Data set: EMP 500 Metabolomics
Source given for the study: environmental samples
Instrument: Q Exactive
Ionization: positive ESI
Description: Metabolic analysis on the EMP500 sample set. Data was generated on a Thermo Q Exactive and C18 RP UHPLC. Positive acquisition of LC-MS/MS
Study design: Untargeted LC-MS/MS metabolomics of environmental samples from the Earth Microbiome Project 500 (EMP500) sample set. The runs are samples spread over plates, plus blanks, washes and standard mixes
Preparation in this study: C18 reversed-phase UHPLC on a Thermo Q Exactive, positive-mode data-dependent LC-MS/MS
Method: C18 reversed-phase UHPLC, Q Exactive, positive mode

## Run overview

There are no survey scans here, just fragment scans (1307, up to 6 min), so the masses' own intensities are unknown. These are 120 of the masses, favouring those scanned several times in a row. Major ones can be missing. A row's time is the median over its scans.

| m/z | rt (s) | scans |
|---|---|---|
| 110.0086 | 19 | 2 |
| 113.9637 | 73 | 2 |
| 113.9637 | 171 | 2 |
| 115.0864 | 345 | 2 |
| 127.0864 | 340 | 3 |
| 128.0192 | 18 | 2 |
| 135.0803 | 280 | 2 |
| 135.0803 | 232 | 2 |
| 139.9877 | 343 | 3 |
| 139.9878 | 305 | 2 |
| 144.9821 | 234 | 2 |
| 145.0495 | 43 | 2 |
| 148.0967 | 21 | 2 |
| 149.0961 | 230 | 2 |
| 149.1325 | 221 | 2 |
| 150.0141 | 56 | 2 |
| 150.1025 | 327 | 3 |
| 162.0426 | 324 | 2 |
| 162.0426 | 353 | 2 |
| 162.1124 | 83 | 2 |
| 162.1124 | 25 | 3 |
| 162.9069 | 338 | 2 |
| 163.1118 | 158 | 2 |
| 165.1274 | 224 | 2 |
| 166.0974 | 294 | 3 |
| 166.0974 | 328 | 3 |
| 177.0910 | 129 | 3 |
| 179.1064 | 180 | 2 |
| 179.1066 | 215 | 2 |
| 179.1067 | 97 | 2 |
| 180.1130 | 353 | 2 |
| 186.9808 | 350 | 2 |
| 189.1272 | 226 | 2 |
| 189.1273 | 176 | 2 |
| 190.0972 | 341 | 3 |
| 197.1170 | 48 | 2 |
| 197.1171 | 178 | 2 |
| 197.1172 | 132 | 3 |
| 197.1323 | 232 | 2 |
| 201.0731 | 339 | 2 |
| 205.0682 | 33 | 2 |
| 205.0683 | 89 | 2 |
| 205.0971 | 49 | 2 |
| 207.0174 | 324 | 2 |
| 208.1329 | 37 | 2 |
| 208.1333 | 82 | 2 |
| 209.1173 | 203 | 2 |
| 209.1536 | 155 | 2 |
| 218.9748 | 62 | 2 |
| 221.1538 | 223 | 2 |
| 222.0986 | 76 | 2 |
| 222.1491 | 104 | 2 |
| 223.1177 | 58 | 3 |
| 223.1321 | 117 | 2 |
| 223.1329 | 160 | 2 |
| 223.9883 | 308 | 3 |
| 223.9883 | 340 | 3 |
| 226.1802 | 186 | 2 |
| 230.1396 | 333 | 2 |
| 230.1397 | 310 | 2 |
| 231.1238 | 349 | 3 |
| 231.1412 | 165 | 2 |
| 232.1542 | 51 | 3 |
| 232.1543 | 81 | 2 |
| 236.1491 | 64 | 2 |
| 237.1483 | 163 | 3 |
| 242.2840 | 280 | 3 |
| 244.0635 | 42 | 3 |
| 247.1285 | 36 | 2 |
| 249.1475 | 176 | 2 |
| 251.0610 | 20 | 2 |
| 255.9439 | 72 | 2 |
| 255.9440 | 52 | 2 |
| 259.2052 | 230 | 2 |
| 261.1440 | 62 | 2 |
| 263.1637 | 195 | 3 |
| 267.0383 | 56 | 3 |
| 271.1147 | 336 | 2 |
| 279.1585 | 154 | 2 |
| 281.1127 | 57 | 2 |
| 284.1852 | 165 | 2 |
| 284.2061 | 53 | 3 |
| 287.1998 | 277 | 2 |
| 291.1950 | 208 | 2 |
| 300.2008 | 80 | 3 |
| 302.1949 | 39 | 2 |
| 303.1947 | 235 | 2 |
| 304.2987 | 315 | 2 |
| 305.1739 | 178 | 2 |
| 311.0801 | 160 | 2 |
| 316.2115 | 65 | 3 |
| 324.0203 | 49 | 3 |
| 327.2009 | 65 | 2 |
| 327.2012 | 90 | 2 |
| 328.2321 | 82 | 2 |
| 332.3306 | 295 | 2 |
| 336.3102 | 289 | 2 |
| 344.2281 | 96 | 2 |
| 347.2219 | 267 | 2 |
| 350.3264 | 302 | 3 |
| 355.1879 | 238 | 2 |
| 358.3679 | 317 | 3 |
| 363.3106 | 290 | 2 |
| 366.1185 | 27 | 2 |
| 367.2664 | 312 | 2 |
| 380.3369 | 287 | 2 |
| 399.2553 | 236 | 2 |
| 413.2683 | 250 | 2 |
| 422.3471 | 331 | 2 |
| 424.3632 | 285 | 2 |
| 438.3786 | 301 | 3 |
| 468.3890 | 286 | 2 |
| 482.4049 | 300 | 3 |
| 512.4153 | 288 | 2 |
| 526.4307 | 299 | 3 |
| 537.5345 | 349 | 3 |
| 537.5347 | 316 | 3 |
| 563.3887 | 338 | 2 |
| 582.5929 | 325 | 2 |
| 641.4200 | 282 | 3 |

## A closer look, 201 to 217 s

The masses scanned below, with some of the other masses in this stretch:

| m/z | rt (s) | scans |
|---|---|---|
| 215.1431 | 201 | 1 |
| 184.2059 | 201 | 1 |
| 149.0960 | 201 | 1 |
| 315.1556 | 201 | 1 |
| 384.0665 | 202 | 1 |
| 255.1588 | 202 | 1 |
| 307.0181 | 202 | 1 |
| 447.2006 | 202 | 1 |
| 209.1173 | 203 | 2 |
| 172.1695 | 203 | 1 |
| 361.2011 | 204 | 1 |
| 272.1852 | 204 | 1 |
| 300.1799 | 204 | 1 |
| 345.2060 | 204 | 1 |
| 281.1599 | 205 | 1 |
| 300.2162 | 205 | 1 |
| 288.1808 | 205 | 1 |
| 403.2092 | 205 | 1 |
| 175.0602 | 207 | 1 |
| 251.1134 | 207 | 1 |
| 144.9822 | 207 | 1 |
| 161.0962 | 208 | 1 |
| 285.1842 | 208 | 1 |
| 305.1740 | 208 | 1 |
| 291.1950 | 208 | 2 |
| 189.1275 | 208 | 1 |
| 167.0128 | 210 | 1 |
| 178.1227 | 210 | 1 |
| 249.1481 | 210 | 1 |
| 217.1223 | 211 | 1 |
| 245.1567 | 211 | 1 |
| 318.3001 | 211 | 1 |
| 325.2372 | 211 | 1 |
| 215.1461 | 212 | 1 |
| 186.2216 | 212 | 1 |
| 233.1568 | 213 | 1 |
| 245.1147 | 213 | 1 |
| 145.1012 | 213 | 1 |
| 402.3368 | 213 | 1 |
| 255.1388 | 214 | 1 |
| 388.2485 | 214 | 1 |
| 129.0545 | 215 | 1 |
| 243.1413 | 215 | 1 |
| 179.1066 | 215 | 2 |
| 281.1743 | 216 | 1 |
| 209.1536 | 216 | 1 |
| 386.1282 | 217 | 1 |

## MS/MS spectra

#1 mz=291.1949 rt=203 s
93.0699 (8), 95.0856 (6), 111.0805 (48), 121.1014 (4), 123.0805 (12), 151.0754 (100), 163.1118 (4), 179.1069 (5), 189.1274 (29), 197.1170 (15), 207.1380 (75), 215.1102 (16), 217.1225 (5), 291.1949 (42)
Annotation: Ion formula C18H27O3+; adduct and structure open. Estimated probability 0.99.
Peak formulas, by exact mass:
  291.1949 precursor
  217.1225 C14H17O2+ (C4H10O lost)
  207.1380 C13H19O2+ (C5H8O lost)
  197.1170 C11H17O3+ (C7H10 lost)
  189.1274 C13H17O+ (C5H10O2 lost)
  179.1069 C11H15O2+ (C7H12O lost)
  163.1118 C11H15O+ (C7H12O2 lost)
  151.0754 C9H11O2+ (C9H16O lost)
  123.0805 C8H11O+ (C10H16O2 lost)
  121.1014 C9H13+ (C9H14O3 lost)
  111.0805 C7H11O+ (C11H16O2 lost)
  95.0856 C7H11+ (C11H16O3 lost)
  93.0699 C7H9+ (C11H18O3 lost)

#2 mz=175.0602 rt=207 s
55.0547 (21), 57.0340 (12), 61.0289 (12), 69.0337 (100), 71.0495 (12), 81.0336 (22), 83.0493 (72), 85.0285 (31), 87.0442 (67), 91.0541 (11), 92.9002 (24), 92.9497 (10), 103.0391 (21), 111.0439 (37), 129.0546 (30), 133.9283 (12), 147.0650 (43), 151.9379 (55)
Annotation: Ion formula C7H11O5+; adduct and structure open. Estimated probability 1.00.
Peak formulas, by exact mass:
  147.0650 C6H11O4+ (CO lost)
  129.0546 C6H9O3+ (CH2O2 lost)
  111.0439 C6H7O2+ (CH2O2 + H2O lost)
  103.0391 C4H7O3+ (C3H4O2 lost)
  87.0442 C4H7O2+ (C3H4O3 lost)
  85.0285 C4H5O2+ (C3H6O3 lost)
  83.0493 C5H7O+ (C2H4O4 lost)
  81.0336 C5H5O+ (C2H6O4 lost)
  71.0495 C4H7O+ (C3H4O4 lost)
  69.0337 C4H5O+ (C3H6O4 lost)
  61.0289 C2H5O2+ (C5H6O3 lost)
  57.0340 C3H5O+ (C4H6O4 lost)
  55.0547 C4H7+ (C3H4O5 lost)

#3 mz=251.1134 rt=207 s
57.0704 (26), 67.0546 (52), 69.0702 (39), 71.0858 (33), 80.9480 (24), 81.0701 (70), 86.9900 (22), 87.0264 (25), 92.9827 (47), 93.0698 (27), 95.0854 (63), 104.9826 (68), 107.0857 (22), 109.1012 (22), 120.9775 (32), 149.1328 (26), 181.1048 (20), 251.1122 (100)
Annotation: Ion formula probably C11H23O2S2+. Estimated probability 0.63.
Peak formulas, by exact mass:
  251.1122 precursor
  181.1048 C11H17S+
  149.1328 C11H17+
  120.9775 C3H5OS2+ (C8H18O lost)
  109.1012 C8H13+
  107.0857 C8H11+
  104.9826 C3H5S2+ (C8H18O2 lost)
  95.0854 C7H11+
  93.0698 C7H9+
  92.9827 C2H5S2+ (C9H18O2 lost)
  87.0264 C4H7S+ (C7H16O2S lost)
  86.9900 C3H3OS+
  81.0701 C6H9+
  71.0858 C5H11+ (C6H12O2S2 lost)
  69.0702 C5H9+ (C6H14O2S2 lost)
  67.0546 C5H7+
  57.0704 C4H9+ (C7H14O2S2 lost)

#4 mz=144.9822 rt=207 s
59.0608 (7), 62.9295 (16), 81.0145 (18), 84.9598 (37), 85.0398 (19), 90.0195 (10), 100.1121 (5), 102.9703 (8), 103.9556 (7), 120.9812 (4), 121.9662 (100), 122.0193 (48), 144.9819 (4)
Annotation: Reads as inorganic or metal-containing ion. Estimated probability 0.80.

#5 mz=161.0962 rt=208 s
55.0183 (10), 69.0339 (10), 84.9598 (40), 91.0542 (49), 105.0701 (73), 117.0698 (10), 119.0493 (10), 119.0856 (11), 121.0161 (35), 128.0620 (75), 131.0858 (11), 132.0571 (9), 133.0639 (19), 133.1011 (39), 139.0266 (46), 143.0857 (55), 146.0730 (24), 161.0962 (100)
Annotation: Ion formula C11H13O+; adduct and structure open. Estimated probability 1.00.
Peak formulas, by exact mass:
  161.0962 precursor
  146.0730 C10H10O+•
  143.0857 C11H11+ (H2O lost)
  133.1011 C10H13+ (CO lost)
  133.0639 C9H9O+ (C2H4 lost)
  132.0571 C9H8O+•
  131.0858 C10H11+ (CH2O lost)
  128.0620 C10H8+•
  119.0856 C9H11+ (C2H2O lost)
  119.0493 C8H7O+ (C3H6 lost)
  117.0698 C9H9+ (C2H4O lost)
  105.0701 C8H9+ (C3H4O lost)
  91.0542 C7H7+ (C4H6O lost)
  69.0339 C4H5O+ (C7H8 lost)
  55.0183 C3H3O+ (C8H10 lost)

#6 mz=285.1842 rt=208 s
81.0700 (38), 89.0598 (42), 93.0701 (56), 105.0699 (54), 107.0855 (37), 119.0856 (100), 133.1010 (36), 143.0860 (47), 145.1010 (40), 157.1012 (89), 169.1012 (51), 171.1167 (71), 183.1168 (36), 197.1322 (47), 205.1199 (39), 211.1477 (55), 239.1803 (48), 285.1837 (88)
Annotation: Ion formula C19H25O2+; adduct and structure open. Estimated probability 0.99.
Peak formulas, by exact mass:
  285.1837 precursor
  239.1803 C18H23+ (CH2O2 lost)
  211.1477 C16H19+ (C3H6O2 lost)
  197.1322 C15H17+ (C4H8O2 lost)
  183.1168 C14H15+ (C5H10O2 lost)
  171.1167 C13H15+ (C6H10O2 lost)
  169.1012 C13H13+ (C6H12O2 lost)
  157.1012 C12H13+ (C7H12O2 lost)
  145.1010 C11H13+ (C8H12O2 lost)
  143.0860 C11H11+ (C8H14O2 lost)
  133.1010 C10H13+ (C9H12O2 lost)
  119.0856 C9H11+ (C10H14O2 lost)
  107.0855 C8H11+ (C11H14O2 lost)
  105.0699 C8H9+ (C11H16O2 lost)
  93.0701 C7H9+ (C12H16O2 lost)
  81.0700 C6H9+

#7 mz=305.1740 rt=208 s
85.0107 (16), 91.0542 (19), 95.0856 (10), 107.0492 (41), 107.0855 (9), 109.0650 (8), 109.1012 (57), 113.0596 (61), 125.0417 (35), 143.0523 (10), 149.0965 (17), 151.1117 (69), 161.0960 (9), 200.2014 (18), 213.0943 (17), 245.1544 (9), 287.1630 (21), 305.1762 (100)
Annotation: Ion formula C18H25O4+; adduct and structure open. Estimated probability 0.99.
Peak formulas, by exact mass:
  305.1762 precursor
  287.1630 C18H23O3+ (H2O lost)
  245.1544 C16H21O2+ (C2H4O2 lost)
  161.0960 C11H13O+ (C7H12O3 lost)
  151.1117 C10H15O+ (C8H10O3 lost)
  149.0965 C10H13O+ (C8H12O3 lost)
  113.0596 C6H9O2+ (C12H16O2 lost)
  109.1012 C8H13+ (C10H12O4 lost)
  109.0650 C7H9O+ (C11H16O3 lost)
  107.0855 C8H11+ (C10H14O4 lost)
  107.0492 C7H7O+ (C11H18O3 lost)
  95.0856 C7H11+
  91.0542 C7H7+

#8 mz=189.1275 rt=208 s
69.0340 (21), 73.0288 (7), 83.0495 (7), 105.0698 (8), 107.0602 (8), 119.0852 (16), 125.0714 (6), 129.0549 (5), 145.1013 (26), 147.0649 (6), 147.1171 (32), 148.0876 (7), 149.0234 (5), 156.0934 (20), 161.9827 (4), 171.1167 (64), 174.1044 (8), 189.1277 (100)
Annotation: Ion formula C13H17O+; adduct and structure open. Estimated probability 1.00.
Peak formulas, by exact mass:
  189.1277 precursor
  174.1044 C12H14O+•
  171.1167 C13H15+ (H2O lost)
  156.0934 C12H12+•
  148.0876 C10H12O+•
  147.1171 C11H15+ (C2H2O lost)
  145.1013 C11H13+ (C2H4O lost)
  119.0852 C9H11+ (C4H6O lost)
  105.0698 C8H9+ (C5H8O lost)
  83.0495 C5H7O+ (C8H10 lost)
  69.0340 C4H5O+ (C9H12 lost)

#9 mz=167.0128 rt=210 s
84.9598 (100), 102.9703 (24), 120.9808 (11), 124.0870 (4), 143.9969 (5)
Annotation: Reads as inorganic or metal-containing ion. Estimated probability 0.80.

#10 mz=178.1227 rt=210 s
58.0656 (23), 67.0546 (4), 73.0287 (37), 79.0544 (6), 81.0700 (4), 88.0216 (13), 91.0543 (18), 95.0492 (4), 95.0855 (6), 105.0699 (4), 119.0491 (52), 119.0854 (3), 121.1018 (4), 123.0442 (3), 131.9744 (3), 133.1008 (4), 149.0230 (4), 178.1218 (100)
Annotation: Ion formula C11H16NO+; adduct and structure open. Estimated probability 1.00.
Peak formulas, by exact mass:
  178.1218 precursor
  133.1008 C10H13+ (CH3NO lost)
  121.1018 C9H13+ (C2H3NO lost)
  119.0854 C9H11+ (C2H5NO lost)
  119.0491 C8H7O+ (C3H9N lost)
  105.0699 C8H9+ (C3H7NO lost)
  95.0855 C7H11+ (C4H5NO lost)
  95.0492 C6H7O+ (C5H9N lost)
  91.0543 C7H7+ (C4H9NO lost)
  81.0700 C6H9+ (C5H7NO lost)
  79.0544 C6H7+ (C5H9NO lost)
  67.0546 C5H7+ (C6H9NO lost)
  58.0656 C3H8N+ (C8H8O lost)
Structure candidates for C11H16NO [M]+, most likely first:
  trimethyl(phenacyl)azanium, C[N+](C)(C)CC(=O)c1ccccc1 (0.26)
  (2-formylphenyl)methyl-trimethylazanium, C[N+](C)(C)Cc1ccccc1C=O (0.20)
  (3-formylphenyl)methyl-trimethylazanium, C[N+](C)(C)Cc1cccc(C=O)c1 (0.13)
  [(E)-2-(4-hydroxyphenyl)ethenyl]-trimethylazanium, C[N+](C)(C)C=Cc1ccc(O)cc1 (0.12)
  (4-formylphenyl)methyl-trimethylazanium, C[N+](C)(C)Cc1ccc(C=O)cc1 (0.05)
  none of these (0.24)

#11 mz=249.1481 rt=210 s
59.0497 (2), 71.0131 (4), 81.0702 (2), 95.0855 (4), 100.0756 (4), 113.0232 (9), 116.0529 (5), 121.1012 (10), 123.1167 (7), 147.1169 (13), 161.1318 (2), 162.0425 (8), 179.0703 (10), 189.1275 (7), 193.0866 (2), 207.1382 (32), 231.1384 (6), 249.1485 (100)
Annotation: Ion formula C15H21O3+; adduct and structure open. Estimated probability 1.00.
Peak formulas, by exact mass:
  249.1485 precursor
  231.1384 C15H19O2+ (H2O lost)
  207.1382 C13H19O2+ (C2H2O lost)
  193.0866 C11H13O3+ (C4H8 lost)
  189.1275 C13H17O+ (C2H4O2 lost)
  179.0703 C10H11O3+ (C5H10 lost)
  161.1318 C12H17+ (C3H4O3 lost)
  147.1169 C11H15+ (C4H6O3 lost)
  123.1167 C9H15+ (C6H6O3 lost)
  121.1012 C9H13+ (C6H8O3 lost)
  113.0232 C5H5O3+ (C10H16 lost)
  95.0855 C7H11+ (C8H10O3 lost)
  81.0702 C6H9+ (C9H12O3 lost)
  71.0131 C3H3O2+ (C12H18O lost)
  59.0497 C3H7O+ (C12H14O2 lost)

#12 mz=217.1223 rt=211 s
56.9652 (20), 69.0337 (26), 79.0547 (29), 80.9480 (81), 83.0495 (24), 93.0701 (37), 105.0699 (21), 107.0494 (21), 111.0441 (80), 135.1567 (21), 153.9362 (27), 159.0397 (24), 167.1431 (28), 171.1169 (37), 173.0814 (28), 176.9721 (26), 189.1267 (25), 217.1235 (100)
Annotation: Ion formula probably C14H17O2+. Estimated probability 0.88.
Peak formulas, by exact mass:
  217.1235 precursor
  189.1267 C13H17O+ (CO lost)
  171.1169 C13H15+ (CH2O2 lost)
  111.0441 C6H7O2+ (C8H10 lost)
  107.0494 C7H7O+ (C7H10O lost)
  105.0699 C8H9+ (C6H8O2 lost)
  93.0701 C7H9+ (C7H8O2 lost)
  83.0495 C5H7O+ (C9H10O lost)
  79.0547 C6H7+ (C8H10O2 lost)
  69.0337 C4H5O+ (C10H12O lost)
Structure candidates for C14H16O2 [M+H]+, most likely first:
  5-oxapentacyclo[7.5.1.02,8.03,7.010,14]pentadec-11-en-4-one, O=C1OCC2C1C1C3CC(C4C=CCC43)C21 (0.16)
  5-oxapentacyclo[7.5.1.02,8.03,7.010,14]pentadec-12-en-4-one, O=C1OCC2C1C1C3CC(C4CC=CC43)C21 (0.16)
  none of these (0.68)

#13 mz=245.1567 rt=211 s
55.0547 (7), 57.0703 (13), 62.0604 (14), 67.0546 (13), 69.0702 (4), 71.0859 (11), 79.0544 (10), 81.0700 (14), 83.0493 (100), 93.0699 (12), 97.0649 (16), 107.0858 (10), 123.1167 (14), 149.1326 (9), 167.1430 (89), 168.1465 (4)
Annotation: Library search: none. No formula scored well. Fragments with one fitting formula: 123.1167 C9H15+, 97.0649 C6H9O+, 83.0493 C5H7O+, 81.0700 C6H9+, 71.0859 C5H11+, 67.0546 C5H7+, 57.0703 C4H9+, 55.0547 C4H7+.

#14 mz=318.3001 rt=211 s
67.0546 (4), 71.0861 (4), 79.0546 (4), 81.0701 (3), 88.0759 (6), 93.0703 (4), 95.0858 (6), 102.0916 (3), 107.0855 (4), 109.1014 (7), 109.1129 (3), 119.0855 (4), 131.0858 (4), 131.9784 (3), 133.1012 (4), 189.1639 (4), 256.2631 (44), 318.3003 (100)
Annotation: Ion formula probably C18H40NO3+. Estimated probability 0.82.
Peak formulas, by exact mass:
  318.3003 precursor
  256.2631 C16H34NO+ (C2H6O2 lost)
  133.1012 C10H13+
  119.0855 C9H11+
  109.1014 C8H13+
  107.0855 C8H11+
  102.0916 C5H12NO+
  95.0858 C7H11+
  93.0703 C7H9+
  88.0759 C4H10NO+
  81.0701 C6H9+
  79.0546 C6H7+
  71.0861 C5H11+
  67.0546 C5H7+

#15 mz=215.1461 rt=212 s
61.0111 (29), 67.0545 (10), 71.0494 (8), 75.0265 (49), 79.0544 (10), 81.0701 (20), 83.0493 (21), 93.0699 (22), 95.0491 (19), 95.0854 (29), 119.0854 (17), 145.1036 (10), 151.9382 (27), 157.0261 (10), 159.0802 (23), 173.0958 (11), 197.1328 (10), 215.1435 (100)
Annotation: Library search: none. Tentative formulas, best first: C12H23OS+, score 0.83. The first would be C12H22OS as [M+H]+. If C12H23OS+: peaks explained: 145.1036 C8H17S+, 119.0854 C9H11+, 95.0854 C7H11+, 95.0491 C6H7O+, 93.0699 C7H9+, 83.0493 C5H7O+, 81.0701 C6H9+, 79.0544 C6H7+, 75.0265 C3H7S+, 71.0494 C4H7O+, 67.0545 C5H7+, 61.0111 C2H5S+.

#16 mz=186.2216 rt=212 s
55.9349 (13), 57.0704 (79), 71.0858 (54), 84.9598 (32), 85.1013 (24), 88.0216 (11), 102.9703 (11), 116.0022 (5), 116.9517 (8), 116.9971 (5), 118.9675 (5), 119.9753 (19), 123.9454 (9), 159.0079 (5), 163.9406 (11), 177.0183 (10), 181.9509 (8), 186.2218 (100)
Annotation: Ion formula C12H28N+; adduct and structure open. Estimated probability 0.97. Likely class: Organonitrogen compounds. This scan alone may not settle the call.
Peak formulas, by exact mass:
  186.2218 precursor
  85.1013 C6H13+ (C6H15N lost)
  71.0858 C5H11+ (C7H17N lost)
  57.0704 C4H9+ (C8H19N lost)

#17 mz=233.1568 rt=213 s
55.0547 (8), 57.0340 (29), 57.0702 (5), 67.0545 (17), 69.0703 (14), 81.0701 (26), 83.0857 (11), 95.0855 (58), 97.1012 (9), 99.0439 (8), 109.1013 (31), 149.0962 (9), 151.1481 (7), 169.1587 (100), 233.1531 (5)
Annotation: Ion C12H25O2S+, likely [M+H]+ of C12H24O2S; structure open. Estimated probability 0.77.
Peak formulas, by exact mass:
  169.1587 C11H21O+ (CH4OS lost)
  151.1481 C11H19+
  109.1013 C8H13+
  99.0439 C5H7O2+
  97.1012 C7H13+ (C5H12O2S lost)
  95.0855 C7H11+
  83.0857 C6H11+ (C6H14O2S lost)
  81.0701 C6H9+
  69.0703 C5H9+ (C7H16O2S lost)
  67.0545 C5H7+
  57.0702 C4H9+ (C8H16O2S lost)
  57.0340 C3H5O+ (C9H20OS lost)
  55.0547 C4H7+ (C8H18O2S lost)

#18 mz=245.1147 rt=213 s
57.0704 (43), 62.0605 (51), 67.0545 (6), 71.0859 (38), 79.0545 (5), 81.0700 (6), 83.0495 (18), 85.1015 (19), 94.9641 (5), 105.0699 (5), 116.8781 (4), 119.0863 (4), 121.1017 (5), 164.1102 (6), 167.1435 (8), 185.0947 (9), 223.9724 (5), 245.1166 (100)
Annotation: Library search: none. No formula scored well. Precursor loses C2H4O2 to 185.0947. Fragments with one fitting formula: 121.1017 C9H13+, 119.0863 C9H11+, 105.0699 C8H9+, 85.1015 C6H13+, 83.0495 C5H7O+, 81.0700 C6H9+, 79.0545 C6H7+, 71.0859 C5H11+, 67.0545 C5H7+, 62.0605 C2H8NO+, 57.0704 C4H9+.

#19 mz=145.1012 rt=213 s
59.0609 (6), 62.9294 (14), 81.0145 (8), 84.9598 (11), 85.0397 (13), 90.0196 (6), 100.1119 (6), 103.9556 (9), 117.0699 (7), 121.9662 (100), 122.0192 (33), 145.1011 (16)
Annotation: Ion formula C11H13+; adduct and structure open. Another ion of the same compound would help confirm this. Some main peaks are unassigned, so the spectrum may be mixed.

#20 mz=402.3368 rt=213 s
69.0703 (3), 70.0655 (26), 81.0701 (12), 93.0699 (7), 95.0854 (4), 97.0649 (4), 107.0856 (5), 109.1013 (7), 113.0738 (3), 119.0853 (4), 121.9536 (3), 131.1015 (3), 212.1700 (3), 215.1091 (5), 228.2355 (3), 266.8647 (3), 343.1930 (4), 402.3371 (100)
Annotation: Ion formula probably C26H44NO2+. Estimated probability 0.88.
Peak formulas, by exact mass:
  402.3371 precursor
  119.0853 C9H11+
  109.1013 C8H13+
  107.0856 C8H11+
  97.0649 C6H9O+
  95.0854 C7H11+
  93.0699 C7H9+
  81.0701 C6H9+
  70.0655 C4H8N+
  69.0703 C5H9+

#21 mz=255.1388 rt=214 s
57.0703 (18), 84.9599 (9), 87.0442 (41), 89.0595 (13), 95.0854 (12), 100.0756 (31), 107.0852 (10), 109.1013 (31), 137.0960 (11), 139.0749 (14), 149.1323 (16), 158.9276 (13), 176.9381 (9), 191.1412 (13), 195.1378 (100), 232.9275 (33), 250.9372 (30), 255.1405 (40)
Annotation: Comes out with scan 17, and together they fit one molecule, C12H24O2S, as [M+H]+ there and [M+Na]+ here. The ion is then C12H24NaO2S+.

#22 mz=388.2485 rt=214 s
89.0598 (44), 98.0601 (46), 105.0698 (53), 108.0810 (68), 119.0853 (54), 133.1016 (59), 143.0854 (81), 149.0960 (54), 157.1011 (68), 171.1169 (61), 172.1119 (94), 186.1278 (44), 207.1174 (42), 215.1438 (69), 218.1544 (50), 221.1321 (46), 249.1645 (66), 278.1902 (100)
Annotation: Ion C23H34NO4+, likely [M+H]+ of C23H33NO4; structure open. Estimated probability 0.85.
Peak formulas, by exact mass:
  278.1902 C20H24N+
  218.1544 C14H20NO+ (C9H14O3 lost)
  215.1438 C15H19O+ (C8H15NO3 lost)
  207.1174 C16H15+
  186.1278 C13H16N+
  172.1119 C12H14N+
  171.1169 C13H15+
  157.1011 C12H13+
  149.0960 C10H13O+
  143.0854 C11H11+
  133.1016 C10H13+
  119.0853 C9H11+
  108.0810 C7H10N+
  105.0698 C8H9+
  98.0601 C5H8NO+

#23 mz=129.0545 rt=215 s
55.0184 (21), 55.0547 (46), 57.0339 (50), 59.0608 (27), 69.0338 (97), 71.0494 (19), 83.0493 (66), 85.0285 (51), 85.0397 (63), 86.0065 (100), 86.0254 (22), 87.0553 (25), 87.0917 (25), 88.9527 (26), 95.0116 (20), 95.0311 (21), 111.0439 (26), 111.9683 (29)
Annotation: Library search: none. No formula scored well. Precursor loses H2O to 111.0439, CH2O2 to 83.0493, C2H4O2 to 69.0338, C2H2O3 to 55.0547. Fragments with one fitting formula: 87.0553 C3H7N2O+, 85.0397 C3H5N2O+, 85.0285 C4H5O2+, 83.0493 C5H7O+, 71.0494 C4H7O+, 69.0338 C4H5O+, 59.0608 C2H7N2+, 57.0339 C3H5O+, 55.0547 C4H7+, 55.0184 C3H3O+.

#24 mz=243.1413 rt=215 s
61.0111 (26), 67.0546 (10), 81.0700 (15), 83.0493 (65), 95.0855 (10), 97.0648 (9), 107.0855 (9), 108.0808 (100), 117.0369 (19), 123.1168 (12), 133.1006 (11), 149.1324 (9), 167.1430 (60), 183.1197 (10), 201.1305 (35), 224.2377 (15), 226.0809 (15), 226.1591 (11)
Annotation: Ion C13H23O2S+, likely [M+H]+ of C13H22O2S; structure open. Estimated probability 0.92.
Peak formulas, by exact mass:
  201.1305 C11H21OS+ (C2H2O lost)
  183.1197 C11H19S+ (C2H4O2 lost)
  167.1430 C11H19O+ (C2H4OS lost)
  149.1324 C11H17+ (C2H6O2S lost)
  133.1006 C10H13+
  123.1168 C9H15+ (C4H8O2S lost)
  117.0369 C5H9OS+ (C8H14O lost)
  107.0855 C8H11+ (C5H12O2S lost)
  97.0648 C6H9O+ (C7H14OS lost)
  95.0855 C7H11+ (C6H12O2S lost)
  83.0493 C5H7O+ (C8H16OS lost)
  81.0700 C6H9+ (C7H14O2S lost)
  67.0546 C5H7+ (C8H16O2S lost)
  61.0111 C2H5S+ (C11H18O2 lost)
Structure candidates for C13H22O2S [M+H]+, most likely first:
  S-(3-oxoundec-4-enyl) ethanethioate, CCCCCCC=CC(=O)CCSC(C)=O (0.18)
  none of these (0.82)

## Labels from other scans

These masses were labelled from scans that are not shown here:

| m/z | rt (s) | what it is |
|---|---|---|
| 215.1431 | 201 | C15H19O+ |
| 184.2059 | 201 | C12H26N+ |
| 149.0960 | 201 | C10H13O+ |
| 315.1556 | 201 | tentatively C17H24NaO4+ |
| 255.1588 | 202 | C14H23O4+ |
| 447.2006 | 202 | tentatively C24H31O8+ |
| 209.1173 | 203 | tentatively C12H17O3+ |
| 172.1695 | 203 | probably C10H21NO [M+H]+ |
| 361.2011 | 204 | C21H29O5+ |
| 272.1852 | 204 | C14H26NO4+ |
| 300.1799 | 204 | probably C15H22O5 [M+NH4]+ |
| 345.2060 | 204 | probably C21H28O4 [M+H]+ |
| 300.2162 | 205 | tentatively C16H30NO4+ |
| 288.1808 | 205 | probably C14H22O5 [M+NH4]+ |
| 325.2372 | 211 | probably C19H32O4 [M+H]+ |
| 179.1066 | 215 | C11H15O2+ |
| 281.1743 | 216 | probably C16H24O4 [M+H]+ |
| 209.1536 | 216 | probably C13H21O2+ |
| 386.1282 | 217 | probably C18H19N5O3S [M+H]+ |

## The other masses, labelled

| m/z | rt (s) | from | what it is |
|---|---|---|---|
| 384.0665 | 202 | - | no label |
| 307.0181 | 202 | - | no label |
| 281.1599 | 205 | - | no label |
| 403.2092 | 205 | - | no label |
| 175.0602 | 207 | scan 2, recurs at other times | C7H11O5+ (perhaps background, or a peak's tail) |
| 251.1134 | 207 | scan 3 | tentatively C11H23O2S2+ |
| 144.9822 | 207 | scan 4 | probably an inorganic or metal-containing ion |
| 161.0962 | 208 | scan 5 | C11H13O+ |
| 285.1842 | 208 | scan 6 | C19H25O2+ |
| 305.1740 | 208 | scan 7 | C18H25O4+ |
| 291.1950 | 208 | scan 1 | C18H27O3+ |
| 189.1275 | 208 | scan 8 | C13H17O+ |
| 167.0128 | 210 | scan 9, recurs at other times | probably an inorganic or metal-containing ion (perhaps background, or a peak's tail) |
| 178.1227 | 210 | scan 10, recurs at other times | C11H16NO+ (perhaps background, or a peak's tail) |
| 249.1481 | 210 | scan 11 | C15H21O3+ |
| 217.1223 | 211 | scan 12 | tentatively C14H17O2+ |
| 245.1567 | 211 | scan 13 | no label |
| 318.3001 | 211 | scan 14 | tentatively C18H40NO3+ |
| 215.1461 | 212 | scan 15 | no label |
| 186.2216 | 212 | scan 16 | probably C12H28N+ |
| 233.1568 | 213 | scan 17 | probably C12H24O2S [M+H]+ |
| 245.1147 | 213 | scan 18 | no label |
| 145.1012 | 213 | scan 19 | probably C11H13+ (the spectrum may be mixed) |
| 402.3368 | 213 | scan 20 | tentatively C26H44NO2+ |
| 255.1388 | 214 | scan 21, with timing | probably [M+Na]+ of the molecule that gives 233.1568 (C12H24O2S) |
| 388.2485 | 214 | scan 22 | probably C23H33NO4 [M+H]+ |
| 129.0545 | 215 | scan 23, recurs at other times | no label (perhaps background, or a peak's tail) |
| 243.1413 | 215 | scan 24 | probably C13H22O2S [M+H]+ |

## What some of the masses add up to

- At 213 s, 2 masses probably come from one molecule, C12H24O2S: 233.1568 [M+H]+ and 255.1388 [M+Na]+.